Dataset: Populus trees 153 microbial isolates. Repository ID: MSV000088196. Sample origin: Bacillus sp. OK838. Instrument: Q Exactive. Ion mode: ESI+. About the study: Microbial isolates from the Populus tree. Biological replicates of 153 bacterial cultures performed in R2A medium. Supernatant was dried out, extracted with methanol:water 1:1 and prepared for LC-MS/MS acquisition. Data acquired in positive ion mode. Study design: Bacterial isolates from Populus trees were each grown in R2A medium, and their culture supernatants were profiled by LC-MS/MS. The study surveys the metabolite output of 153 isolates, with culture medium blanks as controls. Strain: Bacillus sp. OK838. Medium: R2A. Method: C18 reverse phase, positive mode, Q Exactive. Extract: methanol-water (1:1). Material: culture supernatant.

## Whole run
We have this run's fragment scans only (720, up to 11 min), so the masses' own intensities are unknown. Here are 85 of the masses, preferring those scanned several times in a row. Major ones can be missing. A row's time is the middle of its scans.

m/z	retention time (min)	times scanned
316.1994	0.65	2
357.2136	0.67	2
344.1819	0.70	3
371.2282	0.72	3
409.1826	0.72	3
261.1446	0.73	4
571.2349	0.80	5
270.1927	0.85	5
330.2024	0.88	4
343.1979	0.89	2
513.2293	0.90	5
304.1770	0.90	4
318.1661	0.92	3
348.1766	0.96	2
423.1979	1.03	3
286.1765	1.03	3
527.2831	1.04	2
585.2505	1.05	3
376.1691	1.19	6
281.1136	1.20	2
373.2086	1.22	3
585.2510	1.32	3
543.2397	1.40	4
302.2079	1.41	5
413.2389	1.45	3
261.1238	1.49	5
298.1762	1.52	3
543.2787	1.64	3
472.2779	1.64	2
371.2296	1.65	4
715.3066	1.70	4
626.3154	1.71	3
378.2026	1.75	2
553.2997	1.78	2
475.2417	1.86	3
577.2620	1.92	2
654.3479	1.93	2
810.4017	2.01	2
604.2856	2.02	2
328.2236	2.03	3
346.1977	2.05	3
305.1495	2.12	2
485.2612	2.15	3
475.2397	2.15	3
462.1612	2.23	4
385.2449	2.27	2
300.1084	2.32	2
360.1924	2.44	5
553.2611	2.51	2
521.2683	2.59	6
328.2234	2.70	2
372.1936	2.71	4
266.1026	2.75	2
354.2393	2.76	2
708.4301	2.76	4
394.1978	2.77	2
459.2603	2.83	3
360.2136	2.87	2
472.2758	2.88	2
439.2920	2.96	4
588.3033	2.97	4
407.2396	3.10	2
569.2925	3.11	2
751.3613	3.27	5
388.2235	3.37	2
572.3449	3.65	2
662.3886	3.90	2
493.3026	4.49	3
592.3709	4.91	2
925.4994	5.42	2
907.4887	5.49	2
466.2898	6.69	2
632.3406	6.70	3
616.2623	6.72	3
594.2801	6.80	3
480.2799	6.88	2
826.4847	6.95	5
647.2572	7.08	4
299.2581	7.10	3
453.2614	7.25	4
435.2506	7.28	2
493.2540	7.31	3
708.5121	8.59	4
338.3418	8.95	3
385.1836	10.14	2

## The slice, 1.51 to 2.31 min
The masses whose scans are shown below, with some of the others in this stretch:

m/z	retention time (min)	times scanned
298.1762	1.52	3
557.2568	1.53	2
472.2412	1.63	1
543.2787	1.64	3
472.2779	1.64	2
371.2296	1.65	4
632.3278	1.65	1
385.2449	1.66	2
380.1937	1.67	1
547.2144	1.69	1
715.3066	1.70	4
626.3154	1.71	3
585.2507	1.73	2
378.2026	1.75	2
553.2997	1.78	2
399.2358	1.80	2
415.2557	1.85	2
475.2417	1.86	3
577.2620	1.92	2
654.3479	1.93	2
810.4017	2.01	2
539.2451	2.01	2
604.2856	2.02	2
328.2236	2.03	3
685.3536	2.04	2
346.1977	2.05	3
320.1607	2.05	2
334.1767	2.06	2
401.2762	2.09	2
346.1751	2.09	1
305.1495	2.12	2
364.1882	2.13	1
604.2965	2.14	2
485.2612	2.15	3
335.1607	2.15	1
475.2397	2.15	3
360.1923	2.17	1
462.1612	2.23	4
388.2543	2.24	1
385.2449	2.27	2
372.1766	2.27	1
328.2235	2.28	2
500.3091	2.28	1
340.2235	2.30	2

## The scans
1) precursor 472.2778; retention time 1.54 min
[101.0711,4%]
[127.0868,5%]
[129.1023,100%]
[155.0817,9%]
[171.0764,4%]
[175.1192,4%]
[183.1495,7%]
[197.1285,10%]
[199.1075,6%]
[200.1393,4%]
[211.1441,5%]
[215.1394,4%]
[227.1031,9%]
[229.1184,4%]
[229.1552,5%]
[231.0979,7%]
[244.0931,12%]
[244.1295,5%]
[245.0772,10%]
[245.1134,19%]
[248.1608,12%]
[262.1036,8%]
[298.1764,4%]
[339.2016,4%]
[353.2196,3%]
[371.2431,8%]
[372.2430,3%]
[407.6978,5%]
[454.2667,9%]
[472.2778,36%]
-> Ion C21H38N5O7+, likely [M+H]+ of C21H37N5O7; structure open.
Peaks: 472.2778 C21H38N5O7+ (precursor) | 454.2667 C21H36N5O6+ (H2O lost) | 262.1036 C9H16N3O6+ | 248.1608 C10H22N3O4+ | 245.1134 C10H17N2O5+ | 245.0772 C9H13N2O6+ | 244.1295 C10H18N3O4+ | 244.0931 C9H14N3O5+ | 231.0979 C9H15N2O5+ | 229.1552 C11H21N2O3+ | 229.1184 C10H17N2O4+ | 227.1031 C10H15N2O4+ | 211.1441 C11H19N2O2+ | 199.1075 C9H15N2O3+ | 197.1285 C10H17N2O2+ | 183.1495 C10H19N2O+ | 175.1192 C6H15N4O2+ | 155.0817 C7H11N2O2+ | 127.0868 C6H11N2O+ | 101.0711 C4H9N2O+

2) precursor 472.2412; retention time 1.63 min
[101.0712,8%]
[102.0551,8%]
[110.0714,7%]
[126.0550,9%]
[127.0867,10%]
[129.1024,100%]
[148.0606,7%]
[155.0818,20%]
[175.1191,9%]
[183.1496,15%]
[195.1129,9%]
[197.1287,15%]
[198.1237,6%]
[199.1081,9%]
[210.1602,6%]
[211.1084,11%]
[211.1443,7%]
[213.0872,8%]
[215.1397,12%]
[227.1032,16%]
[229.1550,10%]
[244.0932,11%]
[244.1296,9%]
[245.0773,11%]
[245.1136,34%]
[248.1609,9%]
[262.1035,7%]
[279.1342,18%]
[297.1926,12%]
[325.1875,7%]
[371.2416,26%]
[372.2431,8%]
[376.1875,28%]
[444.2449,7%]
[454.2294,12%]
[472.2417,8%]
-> Best ion formula, uncertain: C20H34N5O8+. A better scan would help confirm this.
Peaks: 472.2417 C20H34N5O8+ (precursor) | 454.2294 C20H32N5O7+ (H2O lost) | 444.2449 C19H34N5O7+ (CO lost) | 376.1875 C19H26N3O5+ | 371.2416 C18H33N3O5+• | 325.1875 C15H25N4O4+ | 297.1926 C14H25N4O3+ | 279.1342 C14H19N2O4+ | 262.1035 C9H16N3O6+ | 248.1609 C10H22N3O4+ | 245.1136 C10H17N2O5+ | 245.0773 C9H13N2O6+ | 244.1296 C10H18N3O4+ | 244.0932 C9H14N3O5+ | 229.1550 C11H21N2O3+ | 227.1032 C10H15N2O4+ | 215.1397 C10H19N2O3+ | 213.0872 C9H13N2O4+ | 211.1443 C11H19N2O2+ | 211.1084 C10H15N2O3+ | 210.1602 C11H20N3O+ | 199.1081 C9H15N2O3+ | 198.1237 C9H16N3O2+ | 197.1287 C10H17N2O2+ | 195.1129 C10H15N2O2+ | 183.1496 C10H19N2O+ | 175.1191 C6H15N4O2+ | 155.0818 C7H11N2O2+ | 148.0606 C5H10NO4+ | 127.0867 C6H11N2O+ | 126.0550 C6H8NO2+ | 110.0714 C5H8N3+ | 102.0551 C4H8NO2+ | 101.0712 C4H9N2O+

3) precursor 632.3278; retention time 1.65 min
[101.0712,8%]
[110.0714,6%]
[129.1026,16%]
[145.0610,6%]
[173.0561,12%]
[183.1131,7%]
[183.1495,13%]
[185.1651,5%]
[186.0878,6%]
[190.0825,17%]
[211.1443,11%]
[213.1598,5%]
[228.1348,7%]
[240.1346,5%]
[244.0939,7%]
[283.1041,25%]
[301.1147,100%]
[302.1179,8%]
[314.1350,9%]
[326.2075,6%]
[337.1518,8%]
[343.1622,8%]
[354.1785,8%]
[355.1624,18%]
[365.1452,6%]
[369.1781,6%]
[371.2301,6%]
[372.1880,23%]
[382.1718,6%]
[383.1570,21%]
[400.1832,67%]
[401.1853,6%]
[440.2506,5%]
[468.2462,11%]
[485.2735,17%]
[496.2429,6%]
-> Ion C26H46N7O11+, likely [M+H]+ of C26H45N7O11; structure open.
Peaks: 383.1570 C16H23N4O7+ | 371.2301 C17H31N4O5+ | 369.1781 C16H25N4O6+ | 355.1624 C15H23N4O6+ | 354.1785 C15H24N5O5+ | 343.1622 C14H23N4O6+ | 337.1518 C15H21N4O5+ | 326.2075 C16H28N3O4+ | 301.1147 C11H17N4O6+ | 283.1041 C11H15N4O5+ | 240.1346 C11H18N3O3+ | 228.1348 C10H18N3O3+ | 213.1598 C11H21N2O2+ | 211.1443 C11H19N2O2+ | 190.0825 C6H12N3O4+ | 186.0878 C7H12N3O3+ | 185.1651 C10H21N2O+ | 183.1495 C10H19N2O+ | 183.1131 C9H15N2O2+ | 173.0561 C6H9N2O4+ | 145.0610 C5H9N2O3+ | 110.0714 C5H8N3+ | 101.0712 C4H9N2O+

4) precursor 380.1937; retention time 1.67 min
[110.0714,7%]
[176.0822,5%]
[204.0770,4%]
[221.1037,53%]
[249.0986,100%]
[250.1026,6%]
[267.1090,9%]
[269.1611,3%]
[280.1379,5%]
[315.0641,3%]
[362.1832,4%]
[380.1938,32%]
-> Ion C17H26N5O5+, likely [M+H]+ of C17H25N5O5; structure open. Class: Polypeptides.
Peaks: 380.1938 C17H26N5O5+ (precursor) | 362.1832 C17H24N5O4+ (H2O lost) | 267.1090 C11H15N4O4+ | 249.0986 C11H13N4O3+ | 221.1037 C10H13N4O2+ | 176.0822 C9H10N3O+ | 110.0714 C5H8N3+

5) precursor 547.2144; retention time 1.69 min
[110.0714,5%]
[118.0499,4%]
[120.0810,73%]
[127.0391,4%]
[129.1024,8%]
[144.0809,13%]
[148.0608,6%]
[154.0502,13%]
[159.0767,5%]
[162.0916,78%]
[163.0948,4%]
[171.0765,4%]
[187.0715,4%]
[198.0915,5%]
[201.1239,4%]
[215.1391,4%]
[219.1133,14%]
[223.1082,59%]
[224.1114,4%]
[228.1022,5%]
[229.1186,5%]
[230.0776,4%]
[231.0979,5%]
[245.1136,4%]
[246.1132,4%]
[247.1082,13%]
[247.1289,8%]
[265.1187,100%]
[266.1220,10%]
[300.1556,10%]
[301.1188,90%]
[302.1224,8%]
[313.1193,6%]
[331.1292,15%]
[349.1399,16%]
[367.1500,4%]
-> Precursor loses C12H20O10 to 223.1082. Fragments with one fitting formula: 154.0502 C7H8NO3+, 148.0608 C5H10NO4+, 144.0809 C10H10N+, 120.0810 C8H10N+, 110.0714 C5H8N3+. Often a marker: 120.0810 (phenylalanine immonium); isomers are possible.

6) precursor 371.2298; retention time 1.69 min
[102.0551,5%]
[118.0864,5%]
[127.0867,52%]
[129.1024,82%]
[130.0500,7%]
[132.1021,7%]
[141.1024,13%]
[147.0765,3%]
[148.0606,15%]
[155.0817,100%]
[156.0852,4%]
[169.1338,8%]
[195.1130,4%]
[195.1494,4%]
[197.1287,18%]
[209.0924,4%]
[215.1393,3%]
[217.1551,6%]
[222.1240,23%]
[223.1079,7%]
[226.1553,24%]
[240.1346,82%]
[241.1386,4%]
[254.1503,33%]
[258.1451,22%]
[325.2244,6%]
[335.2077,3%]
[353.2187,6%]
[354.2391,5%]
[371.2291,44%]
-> Ion C17H31N4O5+, likely [M+H]+ of C17H30N4O5; structure open. Class: Polypeptides.
Peaks: 371.2291 C17H31N4O5+ (precursor) | 353.2187 C17H29N4O4+ (H2O lost) | 325.2244 C16H29N4O3+ (CH2O2 lost) | 258.1451 C11H20N3O4+ | 254.1503 C12H20N3O3+ | 240.1346 C11H18N3O3+ | 226.1553 C11H20N3O2+ | 223.1079 C11H15N2O3+ | 222.1240 C11H16N3O2+ | 217.1551 C10H21N2O3+ | 209.0924 C10H13N2O3+ | 197.1287 C10H17N2O2+ | 195.1494 C11H19N2O+ | 169.1338 C9H17N2O+ | 155.0817 C7H11N2O2+ | 148.0606 C5H10NO4+ | 141.1024 C7H13N2O+ | 132.1021 C6H14NO2+ | 130.0500 C5H8NO3+ | 127.0867 C6H11N2O+ | 118.0864 C5H12NO2+ | 102.0551 C4H8NO2+

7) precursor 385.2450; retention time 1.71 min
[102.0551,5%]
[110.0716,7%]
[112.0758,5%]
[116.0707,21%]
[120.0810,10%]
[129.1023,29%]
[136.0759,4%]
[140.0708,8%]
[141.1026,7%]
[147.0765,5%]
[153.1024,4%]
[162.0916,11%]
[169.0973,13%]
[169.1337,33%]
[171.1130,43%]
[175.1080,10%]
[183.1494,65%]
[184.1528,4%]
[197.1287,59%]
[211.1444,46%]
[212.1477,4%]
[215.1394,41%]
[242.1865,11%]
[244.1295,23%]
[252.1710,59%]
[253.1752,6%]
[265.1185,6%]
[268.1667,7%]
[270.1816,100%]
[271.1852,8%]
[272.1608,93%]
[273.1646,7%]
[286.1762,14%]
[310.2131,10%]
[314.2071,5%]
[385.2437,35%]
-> Ion C18H33N4O5+, likely [M+H]+ of C18H32N4O5; structure open. Class: Polypeptides.
Peaks: 385.2437 C18H33N4O5+ (precursor) | 314.2071 C15H28N3O4+ (C3H5NO lost) | 310.2131 C16H28N3O3+ (C2H5NO2 lost) | 286.1762 C13H24N3O4+ (C5H9NO lost) | 272.1608 C12H22N3O4+ | 270.1816 C13H24N3O3+ | 268.1667 C13H22N3O3+ | 252.1710 C13H22N3O2+ | 244.1295 C10H18N3O4+ | 242.1865 C12H24N3O2+ | 215.1394 C10H19N2O3+ | 211.1444 C11H19N2O2+ | 197.1287 C10H17N2O2+ | 183.1494 C10H19N2O+ | 175.1080 C7H15N2O3+ | 171.1130 C8H15N2O2+ | 169.1337 C9H17N2O+ | 169.0973 C8H13N2O2+ | 162.0916 C10H12NO+ | 147.0765 C5H11N2O3+ | 141.1026 C7H13N2O+ | 140.0708 C7H10NO2+ | 120.0810 C8H10N+ | 116.0707 C5H10NO2+ | 112.0758 C6H10NO+ | 110.0716 C5H8N3+ | 102.0551 C4H8NO2+

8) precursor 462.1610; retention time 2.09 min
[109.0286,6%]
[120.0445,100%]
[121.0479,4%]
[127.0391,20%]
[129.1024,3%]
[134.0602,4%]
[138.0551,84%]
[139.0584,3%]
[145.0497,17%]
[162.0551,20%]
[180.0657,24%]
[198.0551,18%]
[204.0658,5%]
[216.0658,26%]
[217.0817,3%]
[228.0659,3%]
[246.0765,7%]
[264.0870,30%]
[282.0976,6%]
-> Ion C19H28NO12+, likely [M+H]+ of C19H27NO12; structure open. Class: Benzene and substituted derivatives.
Peaks: 282.0976 C13H16NO6+ | 264.0870 C13H14NO5+ | 246.0765 C13H12NO4+ | 216.0658 C12H10NO3+ | 204.0658 C11H10NO3+ | 198.0551 C12H8NO2+ | 180.0657 C9H10NO3+ | 162.0551 C9H8NO2+ | 145.0497 C6H9O4+ | 138.0551 C7H8NO2+ | 127.0391 C6H7O3+ | 120.0445 C7H6NO+ | 109.0286 C6H5O2+

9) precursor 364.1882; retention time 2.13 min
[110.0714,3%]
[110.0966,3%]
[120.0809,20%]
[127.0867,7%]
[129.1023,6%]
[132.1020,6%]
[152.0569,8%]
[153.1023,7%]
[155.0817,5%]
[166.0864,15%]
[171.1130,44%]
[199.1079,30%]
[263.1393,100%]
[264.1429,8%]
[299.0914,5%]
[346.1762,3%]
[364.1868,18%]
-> [M+H]+ of C18H25N3O5; probably Thr-Pro-Phe, CC(O)C(N)C(=O)N1CCCC1C(=O)NC(Cc1ccccc1)C(=O)O or a near isomer. Class: Polypeptides.
Peaks: 364.1868 C18H26N3O5+ (precursor) | 263.1393 C14H19N2O3+ | 199.1079 C9H15N2O3+ | 171.1130 C8H15N2O2+ | 166.0864 C9H12NO2+ | 155.0817 C7H11N2O2+ | 153.1023 C8H13N2O+ | 132.1020 C6H14NO2+ | 127.0867 C6H11N2O+ | 120.0809 C8H10N+

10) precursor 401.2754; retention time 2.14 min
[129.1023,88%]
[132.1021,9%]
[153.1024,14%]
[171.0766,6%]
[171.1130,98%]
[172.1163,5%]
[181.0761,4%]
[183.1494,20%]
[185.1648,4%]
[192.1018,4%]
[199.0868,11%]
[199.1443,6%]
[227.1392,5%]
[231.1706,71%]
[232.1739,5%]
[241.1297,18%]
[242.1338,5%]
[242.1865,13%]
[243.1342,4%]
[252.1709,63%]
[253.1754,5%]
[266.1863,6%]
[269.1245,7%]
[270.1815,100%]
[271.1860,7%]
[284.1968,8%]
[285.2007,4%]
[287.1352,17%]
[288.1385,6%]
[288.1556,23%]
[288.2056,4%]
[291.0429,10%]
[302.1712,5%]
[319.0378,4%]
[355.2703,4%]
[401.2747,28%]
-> Ion C19H37N4O5+, likely [M+H]+ of C19H36N4O5; structure open.
Peaks: 401.2747 C19H37N4O5+ (precursor) | 302.1712 C13H24N3O5+ (C6H13N lost) | 288.1556 C12H22N3O5+ | 287.1352 C11H19N4O5+ | 284.1968 C14H26N3O3+ | 270.1815 C13H24N3O3+ | 266.1863 C14H24N3O2+ | 252.1709 C13H22N3O2+ | 242.1865 C12H24N3O2+ | 241.1297 C10H17N4O3+ | 231.1706 C11H23N2O3+ | 227.1392 C11H19N2O3+ | 199.1443 C10H19N2O2+ | 199.0868 C12H11N2O+ | 183.1494 C10H19N2O+ | 171.1130 C8H15N2O2+ | 171.0766 C7H11N2O3+ | 153.1024 C8H13N2O+ | 132.1021 C6H14NO2+

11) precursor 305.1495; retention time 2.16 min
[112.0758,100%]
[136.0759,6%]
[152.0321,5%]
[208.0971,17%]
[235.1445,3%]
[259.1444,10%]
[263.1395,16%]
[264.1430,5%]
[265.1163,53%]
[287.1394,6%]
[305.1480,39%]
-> Ion C16H21N2O4+, likely [M+H]+ of C16H20N2O4; structure open.
Possible structures for C16H20N2O4 [M+H]+ (probability): CC(=O)N1CCCC1C(=O)NC(Cc1ccccc1)C(=O)O: 22% | not listed: 78%
Peaks: 305.1480 C16H21N2O4+ (precursor) | 287.1394 C16H19N2O3+ (H2O lost) | 263.1395 C14H19N2O3+ (C2H2O lost) | 259.1444 C15H19N2O2+ (CH2O2 lost) | 208.0971 C11H14NO3+ (C5H7NO lost) | 136.0759 C8H10NO+ | 112.0758 C6H10NO+

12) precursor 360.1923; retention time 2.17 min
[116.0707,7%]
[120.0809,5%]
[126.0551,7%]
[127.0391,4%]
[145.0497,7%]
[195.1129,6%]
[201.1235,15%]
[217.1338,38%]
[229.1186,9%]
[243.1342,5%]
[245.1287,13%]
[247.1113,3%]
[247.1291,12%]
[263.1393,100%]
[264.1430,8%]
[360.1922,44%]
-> Tentatively Pro-Pro-Phe, O=C(O)C(Cc1ccccc1)NC(=O)C1CCCN1C(=O)C1CCCN1 or a related isomer (C19H25N3O4, [M+H]+). Class: Polypeptides.
Peaks: 360.1922 C19H26N3O4+ (precursor) | 263.1393 C14H19N2O3+ (C5H7NO lost) | 245.1287 C14H17N2O2+ | 243.1342 C11H19N2O4+ | 229.1186 C10H17N2O4+ | 217.1338 C13H17N2O+ | 201.1235 C9H17N2O3+ | 195.1129 C10H15N2O2+ | 145.0497 C6H9O4+ | 126.0551 C6H8NO2+ | 120.0809 C8H10N+ | 116.0707 C5H10NO2+

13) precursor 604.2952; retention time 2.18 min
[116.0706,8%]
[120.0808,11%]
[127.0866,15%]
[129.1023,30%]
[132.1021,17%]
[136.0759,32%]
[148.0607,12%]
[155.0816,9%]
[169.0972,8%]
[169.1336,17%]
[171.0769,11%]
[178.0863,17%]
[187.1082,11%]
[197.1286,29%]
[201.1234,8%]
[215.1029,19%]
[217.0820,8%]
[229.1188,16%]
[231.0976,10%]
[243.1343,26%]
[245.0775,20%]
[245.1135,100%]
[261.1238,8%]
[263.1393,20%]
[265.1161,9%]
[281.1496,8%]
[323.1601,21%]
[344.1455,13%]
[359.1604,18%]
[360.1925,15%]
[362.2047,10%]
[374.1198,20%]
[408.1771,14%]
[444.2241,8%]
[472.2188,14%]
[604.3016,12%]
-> Ion C29H42N5O9+, likely [M+H]+ of C29H41N5O9; structure open.
Peaks: 604.3016 C29H42N5O9+ (precursor) | 472.2188 C23H30N5O6+ | 408.1771 C19H26N3O7+ | 374.1198 C14H20N3O9+ | 362.2047 C14H28N5O6+ | 360.1925 C19H26N3O4+ | 359.1604 C19H23N2O5+ | 344.1455 C14H22N3O7+ | 323.1601 C16H23N2O5+ | 281.1496 C14H21N2O4+ | 263.1393 C14H19N2O3+ | 261.1238 C14H17N2O3+ | 245.1135 C10H17N2O5+ | 245.0775 C9H13N2O6+ | 243.1343 C11H19N2O4+ | 231.0976 C9H15N2O5+ | 229.1188 C10H17N2O4+ | 217.0820 C8H13N2O5+ | 215.1029 C9H15N2O4+ | 201.1234 C9H17N2O3+ | 197.1286 C10H17N2O2+ | 187.1082 C8H15N2O3+ | 178.0863 C10H12NO2+ | 171.0769 C7H11N2O3+ | 169.1336 C9H17N2O+ | 169.0972 C8H13N2O2+ | 155.0816 C7H11N2O2+ | 148.0607 C5H10NO4+ | 136.0759 C8H10NO+ | 132.1021 C6H14NO2+ | 127.0866 C6H11N2O+ | 120.0808 C8H10N+ | 116.0706 C5H10NO2+

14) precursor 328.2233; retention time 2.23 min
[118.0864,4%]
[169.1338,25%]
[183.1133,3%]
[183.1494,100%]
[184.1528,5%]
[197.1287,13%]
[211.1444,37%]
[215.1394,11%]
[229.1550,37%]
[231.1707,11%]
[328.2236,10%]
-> Ion C16H30N3O4+, likely [M+H]+ of C16H29N3O4; structure open. Class: Carboxylic acids and derivatives.
Possible structures for C16H29N3O4 [M+H]+ (probability): Diprotin B, CC(C)CC(NC(=O)C1CCCN1C(=O)C(N)C(C)C)C(=O)O: 19% | CCC(C)C(NC(=O)C1CCCN1C(=O)C(N)C(C)C)C(=O)O: 9% | not listed: 72%
Peaks: 328.2236 C16H30N3O4+ (precursor) | 231.1707 C11H23N2O3+ (C5H7NO lost) | 229.1550 C11H21N2O3+ (C5H9NO lost) | 215.1394 C10H19N2O3+ | 211.1444 C11H19N2O2+ | 197.1287 C10H17N2O2+ | 183.1494 C10H19N2O+ | 169.1338 C9H17N2O+

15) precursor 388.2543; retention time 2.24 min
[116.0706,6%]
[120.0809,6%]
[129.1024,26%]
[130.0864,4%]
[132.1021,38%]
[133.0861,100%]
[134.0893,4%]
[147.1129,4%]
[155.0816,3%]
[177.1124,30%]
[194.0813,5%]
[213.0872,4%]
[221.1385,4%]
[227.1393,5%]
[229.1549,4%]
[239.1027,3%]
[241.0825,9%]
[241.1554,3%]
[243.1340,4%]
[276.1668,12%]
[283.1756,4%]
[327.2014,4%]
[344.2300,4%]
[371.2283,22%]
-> Best ion formula, uncertain: C16H38NO9+. A better scan would help confirm this.
Peaks: 371.2283 C16H35O9+ (NH3 lost) | 194.0813 C10H12NO3+ | 177.1124 C8H17O4+ | 133.0861 C6H13O3+

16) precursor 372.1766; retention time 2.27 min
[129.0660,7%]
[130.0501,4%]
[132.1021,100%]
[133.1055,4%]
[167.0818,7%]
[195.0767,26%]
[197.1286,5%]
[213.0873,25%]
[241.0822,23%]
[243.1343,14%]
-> Ion C16H26N3O7+, likely [M+H]+ of C16H25N3O7; structure open.
Possible structures (probability): Glu-Glu-Ile, CCC(C)C(NC(=O)C(CCC(=O)O)NC(=O)C(N)CCC(=O)O)C(=O)O as [M+H-H2O]+: 5% | Glu-Glu-Leu, CC(C)CC(NC(=O)C(CCC(=O)O)NC(=O)C(N)CCC(=O)O)C(=O)O as [M+H-H2O]+: 4% | CCC(C)C(NC(=O)C(CCC(=O)O)NC(=O)C1CCC(=O)N1)C(=O)O as [M+H]+ (in silico): 4% | not listed: 87%
Peaks: 243.1343 C11H19N2O4+ | 241.0822 C10H13N2O5+ | 213.0873 C9H13N2O4+ | 197.1286 C10H17N2O2+ | 195.0767 C9H11N2O3+ | 167.0818 C8H11N2O2+ | 132.1021 C6H14NO2+ | 129.0660 C5H9N2O2+

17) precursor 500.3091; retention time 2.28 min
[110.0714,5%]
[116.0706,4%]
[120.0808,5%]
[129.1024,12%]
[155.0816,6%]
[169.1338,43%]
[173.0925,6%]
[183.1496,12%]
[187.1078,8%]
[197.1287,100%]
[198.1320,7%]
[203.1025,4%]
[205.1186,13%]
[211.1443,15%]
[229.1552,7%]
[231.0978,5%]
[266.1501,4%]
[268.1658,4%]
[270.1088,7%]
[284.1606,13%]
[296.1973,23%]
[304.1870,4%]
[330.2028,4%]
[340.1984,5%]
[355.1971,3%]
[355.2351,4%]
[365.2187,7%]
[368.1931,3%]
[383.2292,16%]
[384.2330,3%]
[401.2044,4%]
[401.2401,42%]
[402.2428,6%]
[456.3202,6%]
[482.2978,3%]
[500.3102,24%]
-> Ion C23H42N5O7+, likely [M+H]+ of C23H41N5O7; structure open. Class: Polypeptides.
Peaks: 500.3102 C23H42N5O7+ (precursor) | 456.3202 C22H42N5O5+ (CO2 lost) | 401.2401 C18H33N4O6+ (C5H9NO lost) | 383.2292 C18H31N4O5+ | 365.2187 C18H29N4O4+ | 340.1984 C15H26N5O4+ | 330.2028 C15H28N3O5+ | 304.1870 C13H26N3O5+ | 296.1973 C15H26N3O3+ | 284.1606 C13H22N3O4+ | 270.1088 C11H16N3O5+ | 266.1501 C13H20N3O3+ | 231.0978 C9H15N2O5+ | 229.1552 C11H21N2O3+ | 211.1443 C11H19N2O2+ | 205.1186 C8H17N2O4+ | 203.1025 C8H15N2O4+ | 197.1287 C10H17N2O2+ | 187.1078 C8H15N2O3+ | 183.1496 C10H19N2O+ | 173.0925 C7H13N2O3+ | 169.1338 C9H17N2O+ | 155.0816 C7H11N2O2+ | 120.0808 C8H10N+ | 116.0706 C5H10NO2+ | 110.0714 C5H8N3+

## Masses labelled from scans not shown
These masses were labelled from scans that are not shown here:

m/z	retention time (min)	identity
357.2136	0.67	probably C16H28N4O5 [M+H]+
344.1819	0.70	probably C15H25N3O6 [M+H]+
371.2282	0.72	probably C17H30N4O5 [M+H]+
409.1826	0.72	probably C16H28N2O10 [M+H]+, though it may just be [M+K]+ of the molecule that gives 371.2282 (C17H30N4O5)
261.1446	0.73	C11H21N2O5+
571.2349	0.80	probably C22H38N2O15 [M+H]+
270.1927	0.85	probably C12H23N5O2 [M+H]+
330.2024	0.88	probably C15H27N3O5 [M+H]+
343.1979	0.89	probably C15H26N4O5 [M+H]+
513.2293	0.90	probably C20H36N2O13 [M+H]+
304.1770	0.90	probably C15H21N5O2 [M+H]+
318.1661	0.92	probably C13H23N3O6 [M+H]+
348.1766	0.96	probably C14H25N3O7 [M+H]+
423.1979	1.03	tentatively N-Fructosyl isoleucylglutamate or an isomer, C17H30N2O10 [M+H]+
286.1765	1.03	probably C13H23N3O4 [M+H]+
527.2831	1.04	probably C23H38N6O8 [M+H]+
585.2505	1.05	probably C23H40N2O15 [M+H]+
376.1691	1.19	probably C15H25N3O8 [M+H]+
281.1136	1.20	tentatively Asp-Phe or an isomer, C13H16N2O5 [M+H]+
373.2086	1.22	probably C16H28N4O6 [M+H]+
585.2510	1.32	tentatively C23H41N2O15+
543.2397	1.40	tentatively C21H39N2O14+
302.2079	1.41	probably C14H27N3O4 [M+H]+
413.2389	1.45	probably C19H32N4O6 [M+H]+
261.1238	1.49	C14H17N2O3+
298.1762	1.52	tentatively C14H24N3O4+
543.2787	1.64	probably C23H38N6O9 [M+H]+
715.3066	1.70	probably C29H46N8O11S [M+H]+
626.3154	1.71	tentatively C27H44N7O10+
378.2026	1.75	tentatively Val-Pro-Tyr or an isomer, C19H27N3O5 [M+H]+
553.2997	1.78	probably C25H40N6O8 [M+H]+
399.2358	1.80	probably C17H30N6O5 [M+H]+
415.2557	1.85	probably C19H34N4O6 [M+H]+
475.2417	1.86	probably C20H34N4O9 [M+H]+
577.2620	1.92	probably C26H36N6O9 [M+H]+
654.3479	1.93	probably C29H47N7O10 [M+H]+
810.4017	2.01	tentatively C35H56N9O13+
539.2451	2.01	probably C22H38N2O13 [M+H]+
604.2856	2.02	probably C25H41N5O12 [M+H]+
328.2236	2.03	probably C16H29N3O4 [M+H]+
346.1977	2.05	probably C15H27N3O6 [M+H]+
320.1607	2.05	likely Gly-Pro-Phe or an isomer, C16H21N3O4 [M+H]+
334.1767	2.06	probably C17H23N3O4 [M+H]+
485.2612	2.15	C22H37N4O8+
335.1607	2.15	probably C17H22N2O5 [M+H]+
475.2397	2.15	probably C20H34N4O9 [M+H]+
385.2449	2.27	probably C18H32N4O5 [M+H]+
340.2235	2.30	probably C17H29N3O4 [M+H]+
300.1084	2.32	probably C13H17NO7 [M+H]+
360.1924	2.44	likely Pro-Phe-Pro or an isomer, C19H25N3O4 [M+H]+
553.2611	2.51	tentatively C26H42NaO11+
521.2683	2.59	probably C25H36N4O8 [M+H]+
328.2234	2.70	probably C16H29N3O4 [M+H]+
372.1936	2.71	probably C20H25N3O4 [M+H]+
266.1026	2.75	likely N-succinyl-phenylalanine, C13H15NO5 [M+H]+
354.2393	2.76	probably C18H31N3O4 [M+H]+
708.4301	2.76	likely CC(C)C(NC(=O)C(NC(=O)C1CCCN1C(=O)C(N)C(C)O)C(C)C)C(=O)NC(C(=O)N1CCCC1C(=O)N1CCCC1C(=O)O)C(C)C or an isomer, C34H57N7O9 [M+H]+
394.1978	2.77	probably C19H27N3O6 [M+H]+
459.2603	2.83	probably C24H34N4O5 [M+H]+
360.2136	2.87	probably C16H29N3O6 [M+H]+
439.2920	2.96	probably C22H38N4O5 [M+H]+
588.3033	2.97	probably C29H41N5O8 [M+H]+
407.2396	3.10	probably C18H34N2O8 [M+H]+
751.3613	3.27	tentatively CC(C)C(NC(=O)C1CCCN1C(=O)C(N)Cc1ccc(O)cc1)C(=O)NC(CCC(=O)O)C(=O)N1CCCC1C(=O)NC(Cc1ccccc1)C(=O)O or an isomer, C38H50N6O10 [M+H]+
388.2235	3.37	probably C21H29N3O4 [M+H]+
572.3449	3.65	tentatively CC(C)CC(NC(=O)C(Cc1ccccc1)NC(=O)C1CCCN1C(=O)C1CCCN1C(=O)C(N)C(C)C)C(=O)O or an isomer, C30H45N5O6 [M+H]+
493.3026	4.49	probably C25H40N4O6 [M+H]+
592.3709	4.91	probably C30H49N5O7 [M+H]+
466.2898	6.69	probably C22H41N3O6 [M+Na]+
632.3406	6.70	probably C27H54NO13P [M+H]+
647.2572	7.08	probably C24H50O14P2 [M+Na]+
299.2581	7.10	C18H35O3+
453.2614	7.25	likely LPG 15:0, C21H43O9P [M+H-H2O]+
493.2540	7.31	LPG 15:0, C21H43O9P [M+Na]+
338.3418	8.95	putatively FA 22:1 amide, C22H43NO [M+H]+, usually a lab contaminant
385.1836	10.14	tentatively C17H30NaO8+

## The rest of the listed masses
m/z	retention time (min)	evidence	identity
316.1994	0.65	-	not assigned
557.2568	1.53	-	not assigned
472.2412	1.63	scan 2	tentatively C20H34N5O8+
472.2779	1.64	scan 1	probably C21H37N5O7 [M+H]+
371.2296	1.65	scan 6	probably C17H30N4O5 [M+H]+
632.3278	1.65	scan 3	probably C26H45N7O11 [M+H]+
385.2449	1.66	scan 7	probably C18H32N4O5 [M+H]+
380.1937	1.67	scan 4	probably C17H25N5O5 [M+H]+
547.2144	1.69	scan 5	not assigned
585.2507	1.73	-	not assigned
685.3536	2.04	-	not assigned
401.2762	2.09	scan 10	probably C19H36N4O5 [M+H]+
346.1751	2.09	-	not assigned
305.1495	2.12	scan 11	probably C16H20N2O4 [M+H]+
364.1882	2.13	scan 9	likely Thr-Pro-Phe or an isomer, C18H25N3O5 [M+H]+
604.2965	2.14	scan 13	probably C29H41N5O9 [M+H]+
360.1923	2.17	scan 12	tentatively Pro-Pro-Phe or an isomer, C19H25N3O4 [M+H]+
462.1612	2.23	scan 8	probably C19H27NO12 [M+H]+
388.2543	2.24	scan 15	tentatively C16H38NO9+
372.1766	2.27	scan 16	probably C16H25N3O7 [M+H]+
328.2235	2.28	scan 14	probably C16H29N3O4 [M+H]+
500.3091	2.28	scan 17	probably C23H41N5O7 [M+H]+
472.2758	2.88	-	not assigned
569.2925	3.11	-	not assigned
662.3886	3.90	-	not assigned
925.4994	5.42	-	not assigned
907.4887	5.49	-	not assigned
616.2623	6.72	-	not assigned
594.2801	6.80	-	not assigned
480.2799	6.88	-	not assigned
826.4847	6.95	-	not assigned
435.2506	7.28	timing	probably [M+H-2H2O]+ of the molecule that gives 453.2614 (likely LPG 15:0)
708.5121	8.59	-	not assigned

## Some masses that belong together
- At 7.25 min, 2 masses probably come from one molecule, likely LPG 15:0 (C21H43O9P): 453.2614 [M+H-H2O]+ and 435.2506 [M+H-2H2O]+.